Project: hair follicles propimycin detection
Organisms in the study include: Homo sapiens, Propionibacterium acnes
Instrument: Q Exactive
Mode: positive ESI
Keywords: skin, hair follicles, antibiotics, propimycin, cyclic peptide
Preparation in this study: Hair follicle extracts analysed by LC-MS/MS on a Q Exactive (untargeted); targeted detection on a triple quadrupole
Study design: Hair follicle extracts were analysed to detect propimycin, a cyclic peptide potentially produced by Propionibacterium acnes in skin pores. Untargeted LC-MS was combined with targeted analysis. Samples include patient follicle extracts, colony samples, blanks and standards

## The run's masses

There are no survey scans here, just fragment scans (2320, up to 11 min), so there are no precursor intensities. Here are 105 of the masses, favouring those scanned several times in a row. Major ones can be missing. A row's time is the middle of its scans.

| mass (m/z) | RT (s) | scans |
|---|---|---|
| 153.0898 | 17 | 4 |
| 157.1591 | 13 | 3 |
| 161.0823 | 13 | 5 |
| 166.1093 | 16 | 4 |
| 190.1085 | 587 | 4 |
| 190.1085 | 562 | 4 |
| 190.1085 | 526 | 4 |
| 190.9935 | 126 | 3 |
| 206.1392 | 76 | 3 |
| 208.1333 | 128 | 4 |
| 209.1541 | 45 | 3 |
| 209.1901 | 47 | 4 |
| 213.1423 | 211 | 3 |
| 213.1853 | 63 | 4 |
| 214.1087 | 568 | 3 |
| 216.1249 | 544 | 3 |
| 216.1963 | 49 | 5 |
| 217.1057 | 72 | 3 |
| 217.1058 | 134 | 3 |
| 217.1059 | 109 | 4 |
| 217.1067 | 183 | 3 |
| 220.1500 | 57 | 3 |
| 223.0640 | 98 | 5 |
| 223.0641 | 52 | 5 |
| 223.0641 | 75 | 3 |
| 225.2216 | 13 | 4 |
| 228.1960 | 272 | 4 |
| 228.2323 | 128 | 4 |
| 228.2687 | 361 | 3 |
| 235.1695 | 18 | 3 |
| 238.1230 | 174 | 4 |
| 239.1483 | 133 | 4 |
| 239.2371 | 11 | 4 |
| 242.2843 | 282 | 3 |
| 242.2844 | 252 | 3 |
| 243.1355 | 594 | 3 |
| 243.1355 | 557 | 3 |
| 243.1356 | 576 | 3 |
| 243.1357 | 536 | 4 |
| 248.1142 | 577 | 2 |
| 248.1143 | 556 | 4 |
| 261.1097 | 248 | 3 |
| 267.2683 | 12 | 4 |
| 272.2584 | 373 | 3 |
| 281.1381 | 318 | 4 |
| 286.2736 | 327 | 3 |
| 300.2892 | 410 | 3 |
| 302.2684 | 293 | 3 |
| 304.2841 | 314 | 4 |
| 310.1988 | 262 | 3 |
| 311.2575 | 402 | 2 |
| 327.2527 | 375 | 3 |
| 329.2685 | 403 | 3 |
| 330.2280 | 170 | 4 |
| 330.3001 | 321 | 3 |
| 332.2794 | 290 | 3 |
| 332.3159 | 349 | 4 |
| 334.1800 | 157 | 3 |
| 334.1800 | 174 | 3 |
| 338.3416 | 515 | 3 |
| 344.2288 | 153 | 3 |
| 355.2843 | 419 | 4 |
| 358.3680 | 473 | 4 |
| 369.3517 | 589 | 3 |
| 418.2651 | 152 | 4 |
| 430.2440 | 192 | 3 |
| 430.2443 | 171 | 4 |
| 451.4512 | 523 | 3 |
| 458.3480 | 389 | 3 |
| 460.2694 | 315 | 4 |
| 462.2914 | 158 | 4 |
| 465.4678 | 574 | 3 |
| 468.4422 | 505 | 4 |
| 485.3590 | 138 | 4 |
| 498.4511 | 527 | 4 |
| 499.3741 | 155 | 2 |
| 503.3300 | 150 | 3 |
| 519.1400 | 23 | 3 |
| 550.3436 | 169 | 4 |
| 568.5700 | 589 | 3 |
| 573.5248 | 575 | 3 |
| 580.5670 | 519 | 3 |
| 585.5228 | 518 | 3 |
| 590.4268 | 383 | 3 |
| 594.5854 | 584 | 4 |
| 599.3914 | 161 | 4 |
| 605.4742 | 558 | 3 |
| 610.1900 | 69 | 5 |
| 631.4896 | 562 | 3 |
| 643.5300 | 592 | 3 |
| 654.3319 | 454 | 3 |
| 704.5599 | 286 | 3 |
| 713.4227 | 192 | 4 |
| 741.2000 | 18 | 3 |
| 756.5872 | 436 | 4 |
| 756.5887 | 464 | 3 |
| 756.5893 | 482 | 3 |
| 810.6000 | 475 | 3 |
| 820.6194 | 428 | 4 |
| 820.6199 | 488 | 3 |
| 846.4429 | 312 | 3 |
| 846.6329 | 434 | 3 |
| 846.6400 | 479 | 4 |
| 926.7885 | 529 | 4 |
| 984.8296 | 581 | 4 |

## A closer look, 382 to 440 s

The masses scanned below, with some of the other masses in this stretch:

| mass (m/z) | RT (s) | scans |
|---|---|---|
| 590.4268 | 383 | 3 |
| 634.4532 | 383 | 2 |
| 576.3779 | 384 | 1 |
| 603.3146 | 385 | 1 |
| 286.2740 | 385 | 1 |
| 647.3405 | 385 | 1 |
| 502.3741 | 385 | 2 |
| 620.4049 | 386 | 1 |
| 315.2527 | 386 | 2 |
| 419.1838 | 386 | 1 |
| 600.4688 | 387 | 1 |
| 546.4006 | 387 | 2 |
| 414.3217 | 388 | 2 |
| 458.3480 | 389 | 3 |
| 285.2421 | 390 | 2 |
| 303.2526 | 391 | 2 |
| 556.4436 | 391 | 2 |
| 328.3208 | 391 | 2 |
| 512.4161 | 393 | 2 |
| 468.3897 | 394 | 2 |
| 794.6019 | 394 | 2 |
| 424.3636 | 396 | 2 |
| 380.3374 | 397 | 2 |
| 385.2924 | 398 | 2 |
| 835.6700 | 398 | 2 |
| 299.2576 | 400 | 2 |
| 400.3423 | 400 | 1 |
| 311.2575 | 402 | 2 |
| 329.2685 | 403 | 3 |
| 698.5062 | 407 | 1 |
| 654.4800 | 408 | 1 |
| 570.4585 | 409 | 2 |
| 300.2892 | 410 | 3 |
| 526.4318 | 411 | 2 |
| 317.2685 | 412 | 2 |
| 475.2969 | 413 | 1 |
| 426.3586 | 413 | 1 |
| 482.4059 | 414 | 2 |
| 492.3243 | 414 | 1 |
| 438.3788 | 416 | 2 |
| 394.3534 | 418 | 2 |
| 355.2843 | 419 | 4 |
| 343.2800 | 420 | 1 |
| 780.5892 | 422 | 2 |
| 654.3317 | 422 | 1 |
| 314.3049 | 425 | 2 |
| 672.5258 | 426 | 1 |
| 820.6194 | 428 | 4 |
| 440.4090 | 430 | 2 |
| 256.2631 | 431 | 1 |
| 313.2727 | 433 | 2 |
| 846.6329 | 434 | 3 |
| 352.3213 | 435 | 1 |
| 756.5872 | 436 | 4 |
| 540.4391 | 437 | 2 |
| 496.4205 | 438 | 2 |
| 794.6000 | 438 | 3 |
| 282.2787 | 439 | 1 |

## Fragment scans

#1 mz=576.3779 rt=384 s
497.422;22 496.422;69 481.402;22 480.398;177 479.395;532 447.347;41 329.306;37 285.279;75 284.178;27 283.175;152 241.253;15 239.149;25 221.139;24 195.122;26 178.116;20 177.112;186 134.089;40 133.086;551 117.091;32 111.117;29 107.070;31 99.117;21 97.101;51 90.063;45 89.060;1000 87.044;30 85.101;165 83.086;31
[M+NH4]+ of C26H54O10S; a weak lead is CCCCCCCCCCCCCCOCCOCCOCCOCCOCCOCCOS(=O)(=O)O or something close to it. Likely class: Organic sulfuric acids and derivatives.
Peaks: 479.395: C26H55O7+ (loss of H3NO3S); 285.279: C18H37O2+; 283.175: C12H27O7+; 177.112: C8H17O4+; 133.086: C6H13O3+; 97.101: C7H13+; 89.060: C4H9O2+; 85.101: C6H13+

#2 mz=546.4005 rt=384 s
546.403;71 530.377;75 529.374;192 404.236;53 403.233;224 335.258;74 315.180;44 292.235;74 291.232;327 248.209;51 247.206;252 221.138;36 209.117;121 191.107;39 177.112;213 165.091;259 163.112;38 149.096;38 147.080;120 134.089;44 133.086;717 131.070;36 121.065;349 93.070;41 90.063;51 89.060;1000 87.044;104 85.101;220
[M+NH4]+ of C29H52O8; a weak lead is CCCCCCCCCc1ccc(OCCOCCOCCOCCOCCOCCOCCO)cc1 or something close to it. Likely class: Benzene and substituted derivatives.
Candidates for C29H52O8 [M+NH4]+, with the chance of each: CCCCCCCCCc1ccc(OCCOCCOCCOCCOCCOCCOCCO)cc1 0.22; CCCCCCC(C)(C)c1ccc(OCCOCCOCCOCCOCCOCCOCCO)cc1 0.18; other 0.60
Peaks: 546.403: precursor; 529.374: C29H53O8+ (loss of NH3); 403.233: C20H35O8+; 315.180: C16H27O6+; 291.232: C19H31O2+; 247.206: C17H27O+; 209.117: C12H17O3+; 165.091: C10H13O2+; 147.080: C10H11O+; 121.065: C8H9O+; 93.070: C7H9+; 87.044: C4H7O2+; 85.101: C6H13+

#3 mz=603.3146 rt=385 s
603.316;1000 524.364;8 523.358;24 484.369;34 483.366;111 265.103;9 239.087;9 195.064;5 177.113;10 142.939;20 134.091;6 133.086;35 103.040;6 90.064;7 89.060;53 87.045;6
Appears at about the same time as scan 1, and the two masses fit one molecule, C26H54O10S, as [M+NH4]+ there and [M+2Na-H]+ here. Without that clue: Losses from the precursor: SO3 to 523.358. Fragments with one fitting formula: 103.040 C4H7O3+, 89.060 C4H9O2+, 87.045 C4H7O2+. Possible markers: 89.060 (polyethylene glycol unit). No formula scored well. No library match.

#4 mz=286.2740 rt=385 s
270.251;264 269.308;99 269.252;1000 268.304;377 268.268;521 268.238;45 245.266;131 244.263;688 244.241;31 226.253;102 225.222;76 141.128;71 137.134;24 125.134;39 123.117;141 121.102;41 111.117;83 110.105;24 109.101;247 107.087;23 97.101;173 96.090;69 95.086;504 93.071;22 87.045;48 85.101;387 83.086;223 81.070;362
Losses from the precursor: C2H2O to 244.263, C2H4O2 to 226.253. Fragments with one fitting formula: 111.117 C8H15+, 97.101 C7H13+, 85.101 C6H13+, 83.086 C6H11+, 81.070 C6H9+. No formula scored well. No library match.

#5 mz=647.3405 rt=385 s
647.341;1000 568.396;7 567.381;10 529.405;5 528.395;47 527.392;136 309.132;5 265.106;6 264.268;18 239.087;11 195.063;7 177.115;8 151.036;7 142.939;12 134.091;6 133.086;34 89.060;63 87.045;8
Fragments with one fitting formula: 89.060 C4H9O2+, 87.045 C4H7O2+. Possible markers: 89.060 (polyethylene glycol unit). No formula scored well. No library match.

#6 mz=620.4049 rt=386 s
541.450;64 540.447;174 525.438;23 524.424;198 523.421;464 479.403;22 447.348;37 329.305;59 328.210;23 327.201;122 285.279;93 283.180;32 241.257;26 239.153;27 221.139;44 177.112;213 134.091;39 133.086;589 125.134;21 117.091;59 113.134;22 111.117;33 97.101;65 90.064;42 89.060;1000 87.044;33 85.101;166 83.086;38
Likely CCCCCCCCCCCCCCOCCOCCOCCOCCOCCOCCOCCOS(=O)(=O)O or a close isomer (C28H58O11S, [M+NH4]+).
Peaks: 523.421: C28H59O8+ (loss of H3NO3S); 329.305: C20H41O3+; 285.279: C18H37O2+; 221.139: C10H21O5+; 177.112: C8H17O4+; 133.086: C6H13O3+; 117.091: C6H13O2+; 97.101: C7H13+; 89.060: C4H9O2+; 85.101: C6H13+

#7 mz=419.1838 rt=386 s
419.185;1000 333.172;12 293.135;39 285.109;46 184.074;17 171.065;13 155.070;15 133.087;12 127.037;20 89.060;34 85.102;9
Fragments with one fitting formula: 89.060 C4H9O2+, 85.102 C6H13+. Possible markers: 89.060 (polyethylene glycol unit). No formula scored well. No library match.

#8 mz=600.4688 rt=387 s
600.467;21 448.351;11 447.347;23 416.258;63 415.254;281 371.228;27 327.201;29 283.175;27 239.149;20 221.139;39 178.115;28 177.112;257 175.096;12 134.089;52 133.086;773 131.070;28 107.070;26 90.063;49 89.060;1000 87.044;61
Likely Polidocanol, CCCCCCCCCCCCOCCOCCOCCOCCOCCOCCOCCOCCOCCO or a close isomer (C30H62O10, [M+NH4]+). Likely class: Organooxygen compounds.
Peaks: 600.467: precursor; 415.254: C18H39O10+; 177.112: C8H17O4+; 133.086: C6H13O3+; 89.060: C4H9O2+; 87.044: C4H7O2+

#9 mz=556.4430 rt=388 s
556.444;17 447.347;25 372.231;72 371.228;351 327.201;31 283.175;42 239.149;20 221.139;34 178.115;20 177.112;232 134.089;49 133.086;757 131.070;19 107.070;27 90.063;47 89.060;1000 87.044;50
Likely Octaethylene glycol monododecyl ether, CCCCCCCCCCCCOCCOCCOCCOCCOCCOCCOCCOCCO or a close isomer (C28H58O9, [M+NH4]+). Likely class: Organooxygen compounds.
Peaks: 556.444: precursor; 371.228: C16H35O9+; 283.175: C12H27O7+; 177.112: C8H17O4+; 133.086: C6H13O3+; 89.060: C4H9O2+; 87.044: C4H7O2+

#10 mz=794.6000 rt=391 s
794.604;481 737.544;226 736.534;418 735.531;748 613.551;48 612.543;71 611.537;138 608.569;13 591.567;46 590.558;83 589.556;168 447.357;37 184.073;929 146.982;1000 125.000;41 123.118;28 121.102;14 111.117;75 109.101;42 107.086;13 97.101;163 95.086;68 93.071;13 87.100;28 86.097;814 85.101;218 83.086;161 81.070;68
Ion formula C44H86NNaO7P+; adduct and structure open.
Peaks: 794.604: precursor; 737.544: C41H79NaO7P+ (loss of C3H7N); 735.531: C41H77NaO7P+ (loss of C3H9N); 612.543: C35H76NNaO3P+; 591.567: C37H76NaO3+; 146.982: C2H5NaO4P+; 111.117: C8H15+; 109.101: C8H13+; 97.101: C7H13+; 95.086: C7H11+; 86.097: C5H12N+; 85.101: C6H13+; 83.086: C6H11+; 81.070: C6H9+

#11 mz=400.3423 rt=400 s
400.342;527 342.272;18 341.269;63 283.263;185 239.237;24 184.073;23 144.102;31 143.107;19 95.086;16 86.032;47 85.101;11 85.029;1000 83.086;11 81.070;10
C23H45NO4, seen as [M+H]+: CAR 16:0.
Peaks: 400.342: precursor; 341.269: C20H37O4+ (loss of C3H9N); 239.237: C16H31O+; 144.102: C7H14NO2+; 95.086: C7H11+; 85.101: C6H13+; 85.029: C4H5O2+; 83.086: C6H11+

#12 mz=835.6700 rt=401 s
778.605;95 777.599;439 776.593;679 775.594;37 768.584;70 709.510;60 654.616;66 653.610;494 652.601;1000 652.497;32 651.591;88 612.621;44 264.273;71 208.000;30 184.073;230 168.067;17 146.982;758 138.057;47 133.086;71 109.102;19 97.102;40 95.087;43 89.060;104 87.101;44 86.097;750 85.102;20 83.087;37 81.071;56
Likely the lipid SM 42:2;O2 (C47H93N2O6P, [M+Na]+).
Peaks: 776.593: C44H84NNaO6P+ (loss of C3H9N); 146.982: C2H5NaO4P+; 95.087: C7H11+; 86.097: C5H12N+; 81.071: C6H9+

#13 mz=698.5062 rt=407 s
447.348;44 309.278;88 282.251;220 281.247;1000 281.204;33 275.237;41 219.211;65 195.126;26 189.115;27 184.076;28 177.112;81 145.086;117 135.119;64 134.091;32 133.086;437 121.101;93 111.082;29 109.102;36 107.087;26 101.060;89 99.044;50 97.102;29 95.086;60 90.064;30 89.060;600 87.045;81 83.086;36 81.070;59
Fragments with one fitting formula: 121.101 C9H13+, 95.086 C7H11+, 89.060 C4H9O2+, 87.045 C4H7O2+, 81.070 C6H9+. Possible markers: 89.060 (polyethylene glycol unit). No formula scored well. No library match.

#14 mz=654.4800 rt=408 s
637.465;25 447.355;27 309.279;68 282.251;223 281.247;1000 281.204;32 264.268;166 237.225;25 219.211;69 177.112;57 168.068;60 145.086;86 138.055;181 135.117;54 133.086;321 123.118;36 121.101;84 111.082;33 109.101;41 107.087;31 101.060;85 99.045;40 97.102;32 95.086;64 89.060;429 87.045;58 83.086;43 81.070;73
Fragments with one fitting formula: 135.117 C10H15+, 121.101 C9H13+, 95.086 C7H11+, 89.060 C4H9O2+, 87.045 C4H7O2+, 81.070 C6H9+. Possible markers: 89.060 (polyethylene glycol unit). No formula scored well. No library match.

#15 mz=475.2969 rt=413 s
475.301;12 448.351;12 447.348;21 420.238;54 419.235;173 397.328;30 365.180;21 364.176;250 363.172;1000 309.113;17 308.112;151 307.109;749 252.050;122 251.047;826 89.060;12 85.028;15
Ion C28H44O4P+, likely [M+H]+ of C28H43O4P; structure open. Likely class: Organic phosphoric acids and derivatives.
Peaks: 475.301: precursor; 419.235: C24H36O4P+ (loss of C4H8); 363.172: C20H28O4P+; 307.109: C16H20O4P+; 251.047: C12H12O4P+

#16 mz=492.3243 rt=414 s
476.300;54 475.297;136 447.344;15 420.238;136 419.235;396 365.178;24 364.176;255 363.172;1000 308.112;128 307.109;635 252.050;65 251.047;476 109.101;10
Appears at about the same time as scan 15, and together they fit one molecule, C28H43O4P, as [M+H]+ there and [M+NH4]+ here. Tentatively bis(2,4-ditert-butylphenyl) hydrogen phosphate, CC(C)(C)c1ccc(OP(=O)(O)Oc2ccc(C(C)(C)C)cc2C(C)(C)C)c(C(C)(C)C)c1 (C28H43O4P, [M+NH4]+).
Candidates for C28H43O4P [M+NH4]+, with the chance of each: bis(2,4-ditert-butylphenyl) hydrogen phosphate, CC(C)(C)c1ccc(OP(=O)(O)Oc2ccc(C(C)(C)C)cc2C(C)(C)C)c(C(C)(C)C)c1 0.64; bis(2,6-ditert-butylphenyl) hydrogen phosphate, CC(C)(C)c1cccc(C(C)(C)C)c1OP(=O)(O)Oc1c(C(C)(C)C)cccc1C(C)(C)C 0.04; bis(3,5-ditert-butylphenyl) hydrogen phosphate, CC(C)(C)c1cc(OP(=O)(O)Oc2cc(C(C)(C)C)cc(C(C)(C)C)c2)cc(C(C)(C)C)c1 0.03; other 0.29
Peaks: 475.297: C28H44O4P+ (loss of NH3); 419.235: C24H36O4P+ (loss of C4H11N); 363.172: C20H28O4P+; 307.109: C16H20O4P+; 251.047: C12H12O4P+

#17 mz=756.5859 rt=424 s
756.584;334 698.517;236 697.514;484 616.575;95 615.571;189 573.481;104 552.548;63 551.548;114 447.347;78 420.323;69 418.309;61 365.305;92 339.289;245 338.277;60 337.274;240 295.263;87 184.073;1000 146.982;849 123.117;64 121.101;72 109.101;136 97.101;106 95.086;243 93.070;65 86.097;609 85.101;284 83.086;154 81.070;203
Losses from the precursor: C3H9N to 697.514. Fragments with one fitting formula: 123.117 C9H15+, 121.101 C9H13+, 109.101 C8H13+, 97.101 C7H13+, 95.086 C7H11+, 93.070 C7H9+, 86.097 C5H12N+, 85.101 C6H13+, 83.086 C6H11+, 81.070 C6H9+. No formula scored well. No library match.

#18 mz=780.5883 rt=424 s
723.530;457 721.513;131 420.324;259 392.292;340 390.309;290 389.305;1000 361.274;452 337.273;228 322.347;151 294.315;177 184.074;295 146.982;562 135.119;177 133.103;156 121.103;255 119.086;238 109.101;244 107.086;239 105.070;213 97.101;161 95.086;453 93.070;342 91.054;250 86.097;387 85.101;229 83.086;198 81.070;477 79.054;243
Ion formula C45H83NO7P+; adduct and structure open.
Peaks: 723.530: C42H76O7P+ (loss of C3H7N); 721.513: C42H74O7P+ (loss of C3H9N); 389.305: C25H41O3+; 361.274: C23H37O3+; 337.273: C21H37O3+; 322.347: C22H44N+; 294.315: C20H40N+; 184.074: C5H15NO4P+; 119.086: C9H11+; 109.101: C8H13+; 107.086: C8H11+; 105.070: C8H9+; 97.101: C7H13+; 95.086: C7H11+; 93.070: C7H9+; 91.054: C7H7+; 86.097: C5H12N+; 85.101: C6H13+; 83.086: C6H11+; 81.070: C6H9+; 79.054: C6H7+

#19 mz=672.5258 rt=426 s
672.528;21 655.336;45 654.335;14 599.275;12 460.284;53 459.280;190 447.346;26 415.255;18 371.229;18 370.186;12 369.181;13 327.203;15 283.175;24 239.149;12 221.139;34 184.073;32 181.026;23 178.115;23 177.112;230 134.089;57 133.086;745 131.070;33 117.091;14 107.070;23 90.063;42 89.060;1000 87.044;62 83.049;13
Ion C34H74NO11+, likely [M+NH4]+ of C34H70O11; structure open.
Candidates for C34H70O11 [M+NH4]+, with the chance of each: CCCCCCCCCCCCCCOCCOCCOCCOCCOCCOCCOCCOCCOCCOCCO 0.28; CCCCCCCCCCCCC(C)OCCOCCOCCOCCOCCOCCOCCOCCOCCOCCO (in silico) 0.05; other 0.67
Peaks: 672.528: precursor; 459.280: C20H43O11+; 177.112: C8H17O4+; 133.086: C6H13O3+; 89.060: C4H9O2+; 87.044: C4H7O2+

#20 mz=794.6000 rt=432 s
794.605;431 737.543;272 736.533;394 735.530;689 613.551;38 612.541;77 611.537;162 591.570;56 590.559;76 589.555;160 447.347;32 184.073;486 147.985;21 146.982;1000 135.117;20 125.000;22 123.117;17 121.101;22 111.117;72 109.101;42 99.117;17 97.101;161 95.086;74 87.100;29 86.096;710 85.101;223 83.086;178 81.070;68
Ion C44H86NNaO7P+, likely [M+Na]+ of C44H86NO7P; structure open.
Peaks: 794.605: precursor; 737.543: C41H79NaO7P+ (loss of C3H7N); 735.530: C41H77NaO7P+ (loss of C3H9N); 146.982: C2H5NaO4P+; 111.117: C8H15+; 109.101: C8H13+; 97.101: C7H13+; 95.086: C7H11+; 86.096: C5H12N+; 85.101: C6H13+; 83.086: C6H11+; 81.070: C6H9+

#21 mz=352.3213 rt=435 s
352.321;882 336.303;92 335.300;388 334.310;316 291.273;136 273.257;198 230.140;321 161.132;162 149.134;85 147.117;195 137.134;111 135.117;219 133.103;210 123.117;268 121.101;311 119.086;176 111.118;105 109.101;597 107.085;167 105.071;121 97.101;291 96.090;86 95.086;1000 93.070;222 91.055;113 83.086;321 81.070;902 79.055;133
Ion formula C22H42NO2+; adduct and structure open.
Peaks: 352.321: precursor; 334.310: C22H40NO+ (loss of H2O); 273.257: C20H33+; 161.132: C12H17+; 147.117: C11H15+; 135.117: C10H15+; 123.117: C9H15+; 121.101: C9H13+; 119.086: C9H11+; 109.101: C8H13+; 107.085: C8H11+; 97.101: C7H13+; 95.086: C7H11+; 93.070: C7H9+; 91.055: C7H7+; 83.086: C6H11+; 81.070: C6H9+; 79.055: C6H7+

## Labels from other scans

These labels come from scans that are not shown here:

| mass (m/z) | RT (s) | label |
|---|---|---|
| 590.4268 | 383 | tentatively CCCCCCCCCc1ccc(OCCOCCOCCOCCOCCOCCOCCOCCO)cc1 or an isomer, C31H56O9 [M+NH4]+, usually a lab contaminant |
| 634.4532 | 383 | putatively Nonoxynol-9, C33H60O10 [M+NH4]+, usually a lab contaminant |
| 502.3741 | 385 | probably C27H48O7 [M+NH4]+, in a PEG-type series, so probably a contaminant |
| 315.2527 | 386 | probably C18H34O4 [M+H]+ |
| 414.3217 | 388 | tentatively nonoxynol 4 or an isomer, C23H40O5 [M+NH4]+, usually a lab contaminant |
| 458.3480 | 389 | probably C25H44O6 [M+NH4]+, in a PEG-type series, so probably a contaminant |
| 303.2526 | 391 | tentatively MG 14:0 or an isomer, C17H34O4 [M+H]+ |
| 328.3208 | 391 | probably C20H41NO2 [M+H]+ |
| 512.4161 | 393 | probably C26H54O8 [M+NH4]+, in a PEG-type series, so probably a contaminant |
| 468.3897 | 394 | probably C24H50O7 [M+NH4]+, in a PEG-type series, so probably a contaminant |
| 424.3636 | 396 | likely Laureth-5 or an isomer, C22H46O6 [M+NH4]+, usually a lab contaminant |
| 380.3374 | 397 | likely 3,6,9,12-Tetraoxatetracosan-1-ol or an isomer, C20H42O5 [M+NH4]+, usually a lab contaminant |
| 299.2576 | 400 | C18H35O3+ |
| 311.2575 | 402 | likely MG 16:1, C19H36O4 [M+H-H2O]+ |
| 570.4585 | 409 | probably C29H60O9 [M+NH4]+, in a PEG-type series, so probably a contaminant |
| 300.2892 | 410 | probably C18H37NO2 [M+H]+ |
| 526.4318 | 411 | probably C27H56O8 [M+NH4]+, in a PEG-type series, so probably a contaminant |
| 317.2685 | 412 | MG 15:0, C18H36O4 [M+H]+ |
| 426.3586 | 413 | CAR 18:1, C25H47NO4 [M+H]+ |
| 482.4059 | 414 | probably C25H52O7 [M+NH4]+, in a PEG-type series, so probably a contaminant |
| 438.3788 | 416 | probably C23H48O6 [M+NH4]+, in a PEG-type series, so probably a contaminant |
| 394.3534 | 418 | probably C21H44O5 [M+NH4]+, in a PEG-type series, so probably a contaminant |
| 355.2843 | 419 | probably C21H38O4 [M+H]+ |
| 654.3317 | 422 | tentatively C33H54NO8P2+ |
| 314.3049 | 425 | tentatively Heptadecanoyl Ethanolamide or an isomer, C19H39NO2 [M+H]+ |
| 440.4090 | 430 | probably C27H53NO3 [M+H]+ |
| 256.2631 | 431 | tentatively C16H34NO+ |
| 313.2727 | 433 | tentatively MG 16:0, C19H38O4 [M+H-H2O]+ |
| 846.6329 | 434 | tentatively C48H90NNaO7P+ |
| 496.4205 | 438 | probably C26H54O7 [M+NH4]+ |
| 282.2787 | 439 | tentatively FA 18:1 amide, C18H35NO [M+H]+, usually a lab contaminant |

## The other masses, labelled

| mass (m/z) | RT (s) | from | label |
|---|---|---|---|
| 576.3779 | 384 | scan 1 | tentatively CCCCCCCCCCCCCCOCCOCCOCCOCCOCCOCCOS(=O)(=O)O or an isomer, C26H54O10S [M+NH4]+, usually a lab contaminant |
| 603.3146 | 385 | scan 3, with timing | probably [M+2Na-H]+ of the molecule that gives 576.3779 (tentatively CCCCCCCCCCCCCCOCCOCCOCCOCCOCCOCCOS(=O)(=O)O or an isomer), usually a lab contaminant |
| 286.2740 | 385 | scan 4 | unknown |
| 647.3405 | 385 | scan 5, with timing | probably [M+2Na-H]+ of the molecule that gives 620.4049 (C28H58O11S), usually a lab contaminant |
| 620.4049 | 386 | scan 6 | likely CCCCCCCCCCCCCCOCCOCCOCCOCCOCCOCCOCCOS(=O)(=O)O or an isomer, C28H58O11S [M+NH4]+, usually a lab contaminant |
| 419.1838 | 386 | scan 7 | unknown |
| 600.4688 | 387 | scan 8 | likely Polidocanol or an isomer, C30H62O10 [M+NH4]+, usually a lab contaminant |
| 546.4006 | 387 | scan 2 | tentatively CCCCCCCCCc1ccc(OCCOCCOCCOCCOCCOCCOCCO)cc1 or an isomer, C29H52O8 [M+NH4]+, usually a lab contaminant |
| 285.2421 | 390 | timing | probably [M+H-H2O]+ of the molecule that gives 303.2526 (tentatively MG 14:0 or an isomer) |
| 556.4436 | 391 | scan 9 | likely Octaethylene glycol monododecyl ether or an isomer, C28H58O9 [M+NH4]+, usually a lab contaminant |
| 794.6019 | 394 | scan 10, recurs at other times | C44H86NNaO7P+ (perhaps background, or a peak's tail) |
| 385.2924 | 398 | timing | probably [M+Na]+ of the molecule that gives 380.3374 (likely 3,6,9,12-Tetraoxatetracosan-1-ol or an isomer), usually a lab contaminant |
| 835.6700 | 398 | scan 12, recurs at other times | likely SM 42:2;O2, C47H93N2O6P [M+Na]+ (perhaps background, or a peak's tail) |
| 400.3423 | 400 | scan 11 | putatively CAR 16:0, C23H45NO4 [M+H]+ |
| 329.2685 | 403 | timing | probably [M+H]+ of the molecule that gives 311.2575 (likely MG 16:1) |
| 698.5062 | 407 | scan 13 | unknown |
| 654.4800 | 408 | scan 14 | unknown |
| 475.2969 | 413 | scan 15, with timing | probably [M+H]+ of the molecule that gives 492.3243 (C28H43O4P), usually a lab contaminant |
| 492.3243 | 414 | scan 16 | tentatively bis(2,4-ditert-butylphenyl) hydrogen phosphate, C28H43O4P [M+NH4]+, usually a lab contaminant |
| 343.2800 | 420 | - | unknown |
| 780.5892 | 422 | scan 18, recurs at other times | C45H83NO7P+ (perhaps background, or a peak's tail) |
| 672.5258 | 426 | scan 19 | probably C34H70O11 [M+NH4]+ |
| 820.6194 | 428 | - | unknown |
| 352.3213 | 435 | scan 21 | C22H42NO2+ |
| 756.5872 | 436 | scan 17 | unknown |
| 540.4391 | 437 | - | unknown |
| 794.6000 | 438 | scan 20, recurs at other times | probably C44H86NO7P [M+Na]+ (perhaps background, or a peak's tail) |

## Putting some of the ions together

- At 384 s, 2 masses probably come from one molecule, tentatively CCCCCCCCCCCCCCOCCOCCOCCOCCOCCOCCOS(=O)(=O)O or an isomer (C26H54O10S), usually a lab contaminant: 576.3779 [M+NH4]+ and 603.3146 [M+2Na-H]+.
- At 386 s, 2 masses probably come from one molecule, likely CCCCCCCCCCCCCCOCCOCCOCCOCCOCCOCCOCCOS(=O)(=O)O or an isomer (C28H58O11S), usually a lab contaminant: 620.4049 [M+NH4]+ and 647.3405 [M+2Na-H]+.
- At 391 s, 2 masses probably come from one molecule, tentatively MG 14:0 or an isomer (C17H34O4): 303.2526 [M+H]+ and 285.2421 [M+H-H2O]+.
- At 397 s, 2 masses probably come from one molecule, likely 3,6,9,12-Tetraoxatetracosan-1-ol or an isomer (C20H42O5), usually a lab contaminant: 380.3374 [M+NH4]+ and 385.2924 [M+Na]+.
- At 402 s, 2 masses probably come from one molecule, likely MG 16:1 (C19H36O4): 311.2575 [M+H-H2O]+ and 329.2685 [M+H]+.
- At 414 s, 2 masses probably come from one molecule, tentatively bis(2,4-ditert-butylphenyl) hydrogen phosphate (C28H43O4P), usually a lab contaminant: 492.3243 [M+NH4]+ and 475.2969 [M+H]+.